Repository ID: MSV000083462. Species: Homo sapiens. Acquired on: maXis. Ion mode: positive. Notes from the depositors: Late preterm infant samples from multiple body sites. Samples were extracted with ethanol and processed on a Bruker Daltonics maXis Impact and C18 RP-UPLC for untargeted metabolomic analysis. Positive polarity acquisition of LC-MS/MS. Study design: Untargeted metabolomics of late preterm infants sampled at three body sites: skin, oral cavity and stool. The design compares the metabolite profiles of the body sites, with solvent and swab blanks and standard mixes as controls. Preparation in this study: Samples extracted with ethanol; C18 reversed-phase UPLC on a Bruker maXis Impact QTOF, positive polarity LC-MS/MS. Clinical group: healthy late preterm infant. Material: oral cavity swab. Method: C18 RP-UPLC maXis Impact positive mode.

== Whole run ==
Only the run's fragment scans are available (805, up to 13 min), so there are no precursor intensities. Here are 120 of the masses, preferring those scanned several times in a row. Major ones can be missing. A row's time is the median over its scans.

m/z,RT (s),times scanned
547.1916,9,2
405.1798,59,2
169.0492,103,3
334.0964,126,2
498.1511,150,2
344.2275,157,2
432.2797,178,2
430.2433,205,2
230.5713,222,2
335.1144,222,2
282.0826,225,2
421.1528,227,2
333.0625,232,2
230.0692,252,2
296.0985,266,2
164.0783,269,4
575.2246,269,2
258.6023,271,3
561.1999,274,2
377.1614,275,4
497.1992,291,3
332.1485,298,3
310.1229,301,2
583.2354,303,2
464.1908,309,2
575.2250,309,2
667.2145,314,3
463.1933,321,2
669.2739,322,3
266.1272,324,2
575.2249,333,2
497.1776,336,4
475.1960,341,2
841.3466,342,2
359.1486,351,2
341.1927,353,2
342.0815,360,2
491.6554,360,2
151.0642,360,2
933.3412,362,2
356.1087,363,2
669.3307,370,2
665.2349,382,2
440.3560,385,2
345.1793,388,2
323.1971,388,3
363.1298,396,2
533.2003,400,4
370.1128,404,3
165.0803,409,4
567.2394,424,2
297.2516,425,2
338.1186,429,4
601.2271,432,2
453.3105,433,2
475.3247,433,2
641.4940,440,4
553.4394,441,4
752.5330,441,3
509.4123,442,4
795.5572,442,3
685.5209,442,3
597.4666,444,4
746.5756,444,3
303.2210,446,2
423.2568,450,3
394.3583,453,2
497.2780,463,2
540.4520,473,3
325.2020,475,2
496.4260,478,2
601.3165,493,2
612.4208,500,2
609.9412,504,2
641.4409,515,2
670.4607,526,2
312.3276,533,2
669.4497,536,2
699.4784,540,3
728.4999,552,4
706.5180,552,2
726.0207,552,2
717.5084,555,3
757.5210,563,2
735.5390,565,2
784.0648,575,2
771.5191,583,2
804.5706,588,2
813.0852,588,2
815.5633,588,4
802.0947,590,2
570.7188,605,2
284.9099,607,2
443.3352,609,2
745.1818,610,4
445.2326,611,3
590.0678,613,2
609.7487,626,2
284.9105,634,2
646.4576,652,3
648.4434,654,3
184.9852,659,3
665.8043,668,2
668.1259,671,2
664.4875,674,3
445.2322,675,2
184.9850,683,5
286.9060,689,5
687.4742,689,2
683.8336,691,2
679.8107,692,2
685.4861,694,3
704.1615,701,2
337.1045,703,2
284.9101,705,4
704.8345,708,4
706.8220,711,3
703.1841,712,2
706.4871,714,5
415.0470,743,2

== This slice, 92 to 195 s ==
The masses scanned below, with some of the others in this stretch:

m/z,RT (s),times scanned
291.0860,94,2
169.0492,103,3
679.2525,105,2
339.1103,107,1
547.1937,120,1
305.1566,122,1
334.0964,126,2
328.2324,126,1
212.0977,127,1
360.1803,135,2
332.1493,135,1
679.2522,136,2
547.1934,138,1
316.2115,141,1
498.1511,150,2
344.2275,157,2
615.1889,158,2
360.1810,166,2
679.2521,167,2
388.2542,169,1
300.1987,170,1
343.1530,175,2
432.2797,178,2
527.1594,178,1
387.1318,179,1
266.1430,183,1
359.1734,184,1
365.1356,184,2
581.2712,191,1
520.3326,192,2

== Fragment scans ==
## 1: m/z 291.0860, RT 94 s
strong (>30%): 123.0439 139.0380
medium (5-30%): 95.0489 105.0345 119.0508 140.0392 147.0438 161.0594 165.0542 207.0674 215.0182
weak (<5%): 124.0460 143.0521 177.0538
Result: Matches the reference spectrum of epicatechin. Formula C15H14O6, ion [M+H]+, structure C1(c2ccc(O)c(O)c2)Oc2cc(O)cc(O)c2CC1O. Ambiguous: 3`,4,4`,5,7-Pentahydroxyflavan (Oc1cc(O)c2c(c1)OC(c1ccc(O)c(O)c1)CC2O) fits too.
Assigned peaks:
- m/z 95.0489 C6H7O+
- m/z 119.0508 C8H7O+
- m/z 123.0439 C7H7O2+
- m/z 139.0380 C7H7O3+
- m/z 147.0438 C9H7O2+
- m/z 161.0594 C10H9O2+
- m/z 165.0542 C9H9O3+
- m/z 177.0538 C10H9O3+
- m/z 207.0674 C11H11O4+

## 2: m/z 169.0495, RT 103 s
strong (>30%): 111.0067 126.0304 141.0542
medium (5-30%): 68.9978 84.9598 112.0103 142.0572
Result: [M+H]+ of C8H8O4; best candidate, uncertain: 2,6-Dimethoxyquinone, COC1=CC(=O)C=C(OC)C1=O. Estimated probability 0.60.
Assigned peaks:
- m/z 68.9978 C3HO2+
- m/z 111.0067 C5H3O3+
- m/z 141.0542 C7H9O3+
Candidates for C8H8O4 [M+H]+, with the chance of each:
- 60% 2,6-Dimethoxyquinone, COC1=CC(=O)C=C(OC)C1=O
- 14% 2,5-Dimethoxy-1,4-benzoquinone, COC1=CC(=O)C(OC)=CC1=O
- 5% 4,5-dimethoxycyclohexa-3,5-diene-1,2-dione, COC1=CC(=O)C(=O)C=C1OC
- 4% 3,5-dimethoxycyclohexa-3,5-diene-1,2-dione, COC1=CC(=O)C(=O)C(OC)=C1
- 17% not listed

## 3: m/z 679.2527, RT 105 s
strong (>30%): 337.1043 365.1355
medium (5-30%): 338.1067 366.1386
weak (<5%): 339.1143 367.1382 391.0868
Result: Formula candidates: C33H43O15+ 0.08.

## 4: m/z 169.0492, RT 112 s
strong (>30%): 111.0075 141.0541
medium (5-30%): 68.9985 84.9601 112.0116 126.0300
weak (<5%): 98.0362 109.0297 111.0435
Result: [M+H]+ of C8H8O4; best candidate, uncertain: 2,6-Dimethoxyquinone, COC1=CC(=O)C=C(OC)C1=O. Estimated probability 0.60.
Assigned peaks:
- m/z 68.9985 C3HO2+
- m/z 109.0297 C6H5O2+
- m/z 111.0075 C5H3O3+
- m/z 141.0541 C7H9O3+
Candidates for C8H8O4 [M+H]+, with the chance of each:
- 60% 2,6-Dimethoxyquinone, COC1=CC(=O)C=C(OC)C1=O
- 14% 2,5-Dimethoxy-1,4-benzoquinone, COC1=CC(=O)C(OC)=CC1=O
- 5% 4,5-dimethoxycyclohexa-3,5-diene-1,2-dione, COC1=CC(=O)C(=O)C=C1OC
- 4% 3,5-dimethoxycyclohexa-3,5-diene-1,2-dione, COC1=CC(=O)C(=O)C(OC)=C1
- 17% not listed

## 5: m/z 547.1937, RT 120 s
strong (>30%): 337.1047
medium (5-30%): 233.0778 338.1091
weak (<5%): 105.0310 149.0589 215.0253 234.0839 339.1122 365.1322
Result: Formula candidates: C26H31N2O11+ 0.10.

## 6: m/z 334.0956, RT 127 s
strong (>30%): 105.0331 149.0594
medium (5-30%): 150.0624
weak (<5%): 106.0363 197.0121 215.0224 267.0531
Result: Formula candidates: C15H17N3O4P+ 0.11.

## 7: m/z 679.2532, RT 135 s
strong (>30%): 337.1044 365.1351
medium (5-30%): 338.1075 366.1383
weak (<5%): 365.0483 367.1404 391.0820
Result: Formula candidates: C40H39O10+ 0.16.

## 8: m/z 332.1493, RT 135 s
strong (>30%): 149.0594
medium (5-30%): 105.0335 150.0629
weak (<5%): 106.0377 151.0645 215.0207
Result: Best structure, with high confidence: Diethylene glycol dibenzoate, O=C(OCCOCCOC(=O)c1ccccc1)c1ccccc1 (C18H18O5, [M+NH4]+). Estimated probability 0.97.
Assigned peaks:
- m/z 105.0335 C7H5O+ benzoyl
- m/z 149.0594 C9H9O2+ (piece *CCOC(=O)c1ccccc1)
Candidates for C18H18O5 [M+NH4]+, with the chance of each:
- 97% Diethylene glycol dibenzoate, O=C(OCCOCCOC(=O)c1ccccc1)c1ccccc1
- 3% not listed

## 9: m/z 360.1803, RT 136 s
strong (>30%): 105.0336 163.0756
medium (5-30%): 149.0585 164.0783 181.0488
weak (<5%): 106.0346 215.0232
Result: [M+NH4]+ of C20H22O5; best candidate, uncertain: Di(propylene glycol) dibenzoate, CC(COCC(C)OC(=O)c1ccccc1)OC(=O)c1ccccc1. Estimated probability 0.62.
Assigned peaks:
- m/z 105.0336 C7H5O+
- m/z 149.0585 C9H9O2+
- m/z 163.0756 C10H11O2+
- m/z 181.0488 C9H9O4+
Candidates for C20H22O5 [M+NH4]+, with the chance of each:
- 62% Di(propylene glycol) dibenzoate, CC(COCC(C)OC(=O)c1ccccc1)OC(=O)c1ccccc1
- 14% 2-(2-benzoyloxypropoxy)propyl benzoate, CC(COC(=O)c1ccccc1)OCC(C)OC(=O)c1ccccc1
- 6% 2-(1-benzoyloxypropan-2-yloxy)propyl benzoate, CC(COC(=O)c1ccccc1)OC(C)COC(=O)c1ccccc1
- 4% 3-(3-benzoyloxypropoxy)propyl benzoate, O=C(OCCCOCCCOC(=O)c1ccccc1)c1ccccc1
- 14% not listed

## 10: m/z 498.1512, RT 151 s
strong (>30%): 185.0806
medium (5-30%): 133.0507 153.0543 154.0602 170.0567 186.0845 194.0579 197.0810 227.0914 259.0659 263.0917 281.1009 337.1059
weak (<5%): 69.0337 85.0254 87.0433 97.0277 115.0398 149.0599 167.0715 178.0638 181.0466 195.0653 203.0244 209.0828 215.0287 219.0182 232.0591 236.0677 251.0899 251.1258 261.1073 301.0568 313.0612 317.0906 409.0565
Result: Best ion formula, uncertain: C19H29N3NaO9S+. Another ion of the same compound would help confirm this. Estimated probability 0.88.
Assigned peaks:
- m/z 115.0398 C5H7O3+
- m/z 133.0507 C5H9O4+
- m/z 259.0659 C11H15O5S+

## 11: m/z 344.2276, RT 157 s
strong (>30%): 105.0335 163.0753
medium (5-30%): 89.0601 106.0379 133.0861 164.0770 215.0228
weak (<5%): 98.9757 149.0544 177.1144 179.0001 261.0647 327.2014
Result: [M+NH4]+ of C14H30O8, probably heptaethylene glycol, OCCOCCOCCOCCOCCOCCOCCO. Estimated probability 0.87. Class: Organooxygen compounds.
Assigned peaks:
- m/z 89.0601 C4H9O2+ (piece *CCOCCO)
- m/z 105.0335 C7H5O+
- m/z 133.0861 C6H13O3+ (piece *CCOCCOCCO)
- m/z 163.0753 C10H11O2+
Candidates for C14H30O8 [M+NH4]+, with the chance of each:
- 87% heptaethylene glycol, OCCOCCOCCOCCOCCOCCOCCO
- 13% not listed

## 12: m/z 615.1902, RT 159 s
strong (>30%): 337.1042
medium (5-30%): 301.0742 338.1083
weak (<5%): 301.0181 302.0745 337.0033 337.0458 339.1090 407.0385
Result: No annotation.

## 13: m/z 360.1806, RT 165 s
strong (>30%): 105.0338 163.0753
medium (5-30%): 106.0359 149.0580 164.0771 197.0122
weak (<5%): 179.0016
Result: [M+NH4]+ of C20H22O5; best candidate, uncertain: Di(propylene glycol) dibenzoate, CC(COCC(C)OC(=O)c1ccccc1)OC(=O)c1ccccc1. Estimated probability 0.63. Class: Benzene and substituted derivatives.
Assigned peaks:
- m/z 105.0338 C7H5O+
- m/z 163.0753 C10H11O2+
Candidates for C20H22O5 [M+NH4]+, with the chance of each:
- 63% Di(propylene glycol) dibenzoate, CC(COCC(C)OC(=O)c1ccccc1)OC(=O)c1ccccc1
- 14% 2-(2-benzoyloxypropoxy)propyl benzoate, CC(COC(=O)c1ccccc1)OCC(C)OC(=O)c1ccccc1
- 6% 2-(1-benzoyloxypropan-2-yloxy)propyl benzoate, CC(COC(=O)c1ccccc1)OC(C)COC(=O)c1ccccc1
- 4% 3-(3-benzoyloxypropoxy)propyl benzoate, O=C(OCCCOCCCOC(=O)c1ccccc1)c1ccccc1
- 13% not listed

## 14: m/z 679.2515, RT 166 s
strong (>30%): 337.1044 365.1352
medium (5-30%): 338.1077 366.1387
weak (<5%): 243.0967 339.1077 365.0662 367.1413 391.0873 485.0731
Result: Formula candidates: C29H43O18+ 0.08.

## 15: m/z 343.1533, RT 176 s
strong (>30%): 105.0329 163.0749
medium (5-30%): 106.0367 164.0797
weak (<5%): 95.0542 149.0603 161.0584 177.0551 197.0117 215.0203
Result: [M+H]+ of C20H22O5; best candidate, uncertain: Di(propylene glycol) dibenzoate, CC(COCC(C)OC(=O)c1ccccc1)OC(=O)c1ccccc1. Estimated probability 0.61.
Assigned peaks:
- m/z 105.0329 C7H5O+
- m/z 163.0749 C10H11O2+
Candidates for C20H22O5 [M+H]+, with the chance of each:
- 61% Di(propylene glycol) dibenzoate, CC(COCC(C)OC(=O)c1ccccc1)OC(=O)c1ccccc1
- 11% 2-(2-benzoyloxypropoxy)propyl benzoate, CC(COC(=O)c1ccccc1)OCC(C)OC(=O)c1ccccc1
- 10% 3-(3-benzoyloxypropoxy)propyl benzoate, O=C(OCCCOCCCOC(=O)c1ccccc1)c1ccccc1
- 9% 2-(1-benzoyloxypropan-2-yloxy)propyl benzoate, CC(COC(=O)c1ccccc1)OC(C)COC(=O)c1ccccc1
- 9% not listed

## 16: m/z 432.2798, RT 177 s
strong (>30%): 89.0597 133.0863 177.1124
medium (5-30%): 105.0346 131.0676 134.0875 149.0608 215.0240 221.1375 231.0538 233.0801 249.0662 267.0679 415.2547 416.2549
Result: [M+NH4]+ of C18H38O10, probably Nonaethylene glycol, OCCOCCOCCOCCOCCOCCOCCOCCOCCO. Estimated probability 0.84.
Assigned peaks:
- m/z 89.0597 C4H9O2+ (piece *CCOCCO)
- m/z 105.0346 C7H5O+
- m/z 133.0863 C6H13O3+ (piece *CCOCCOCCO)
- m/z 149.0608 C9H9O2+
- m/z 177.1124 C8H17O4+ (piece *CCOCCOCCOCCO)
- m/z 221.1375 C10H21O5+ (piece *CCOCCOCCOCCOCCO)
- m/z 415.2547 C18H39O10+
Candidates for C18H38O10 [M+NH4]+, with the chance of each:
- 84% Nonaethylene glycol, OCCOCCOCCOCCOCCOCCOCCOCCOCCO
- 16% not listed

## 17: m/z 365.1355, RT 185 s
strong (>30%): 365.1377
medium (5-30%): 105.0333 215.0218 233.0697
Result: Best ion formula, uncertain: C20H22NaO5+. A better scan would help confirm this.

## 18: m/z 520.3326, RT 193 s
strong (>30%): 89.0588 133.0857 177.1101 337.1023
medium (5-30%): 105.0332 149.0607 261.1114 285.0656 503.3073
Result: Best structure, with high confidence: undecaethylene glycol, OCCOCCOCCOCCOCCOCCOCCOCCOCCOCCOCCO (C22H46O12, [M+NH4]+). Estimated probability 0.92. Class: Organooxygen compounds.
Assigned peaks:
- m/z 89.0588 C4H9O2+ (piece *CCOCCO)
- m/z 105.0332 C7H5O+
- m/z 133.0857 C6H13O3+ (piece *CCOCCOCCO)
- m/z 149.0607 C9H9O2+
- m/z 261.1114 C15H17O4+
- m/z 503.3073 C22H47O12+
Candidates for C22H46O12 [M+NH4]+, with the chance of each:
- 92% undecaethylene glycol, OCCOCCOCCOCCOCCOCCOCCOCCOCCOCCOCCO
- 8% not listed

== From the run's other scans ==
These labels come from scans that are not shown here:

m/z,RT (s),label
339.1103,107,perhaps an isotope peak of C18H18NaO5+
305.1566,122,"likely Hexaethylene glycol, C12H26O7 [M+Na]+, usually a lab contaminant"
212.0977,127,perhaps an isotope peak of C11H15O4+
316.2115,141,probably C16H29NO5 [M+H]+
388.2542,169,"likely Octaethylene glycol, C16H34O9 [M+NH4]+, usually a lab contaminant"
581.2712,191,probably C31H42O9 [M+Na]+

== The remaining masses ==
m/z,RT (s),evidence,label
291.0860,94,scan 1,"putatively epicatechin or an isomer, C15H14O6 [M+H]+"
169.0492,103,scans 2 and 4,"tentatively 2,6-Dimethoxyquinone, C8H8O4 [M+H]+"
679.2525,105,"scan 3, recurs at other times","unknown (perhaps background, or a peak's tail)"
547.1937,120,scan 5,unknown
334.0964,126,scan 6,unknown
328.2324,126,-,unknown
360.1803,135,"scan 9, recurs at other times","tentatively Di(propylene glycol) dibenzoate, C20H22O5 [M+NH4]+, usually a lab contaminant (perhaps background, or a peak's tail)"
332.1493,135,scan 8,"Diethylene glycol dibenzoate, C18H18O5 [M+NH4]+, usually a lab contaminant"
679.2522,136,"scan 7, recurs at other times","unknown (perhaps background, or a peak's tail)"
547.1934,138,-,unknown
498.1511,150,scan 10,tentatively C19H29N3NaO9S+
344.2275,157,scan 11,"likely heptaethylene glycol, C14H30O8 [M+NH4]+, usually a lab contaminant"
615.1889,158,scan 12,unknown
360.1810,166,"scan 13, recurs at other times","tentatively Di(propylene glycol) dibenzoate, C20H22O5 [M+NH4]+, usually a lab contaminant (perhaps background, or a peak's tail)"
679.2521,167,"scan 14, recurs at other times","unknown (perhaps background, or a peak's tail)"
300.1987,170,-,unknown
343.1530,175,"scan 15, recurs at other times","tentatively Di(propylene glycol) dibenzoate, C20H22O5 [M+H]+, usually a lab contaminant (perhaps background, or a peak's tail)"
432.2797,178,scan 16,"likely Nonaethylene glycol, C18H38O10 [M+NH4]+, usually a lab contaminant"
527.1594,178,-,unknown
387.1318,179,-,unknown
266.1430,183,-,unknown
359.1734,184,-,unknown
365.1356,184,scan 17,tentatively C20H22NaO5+
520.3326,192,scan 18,"undecaethylene glycol, C22H46O12 [M+NH4]+, usually a lab contaminant"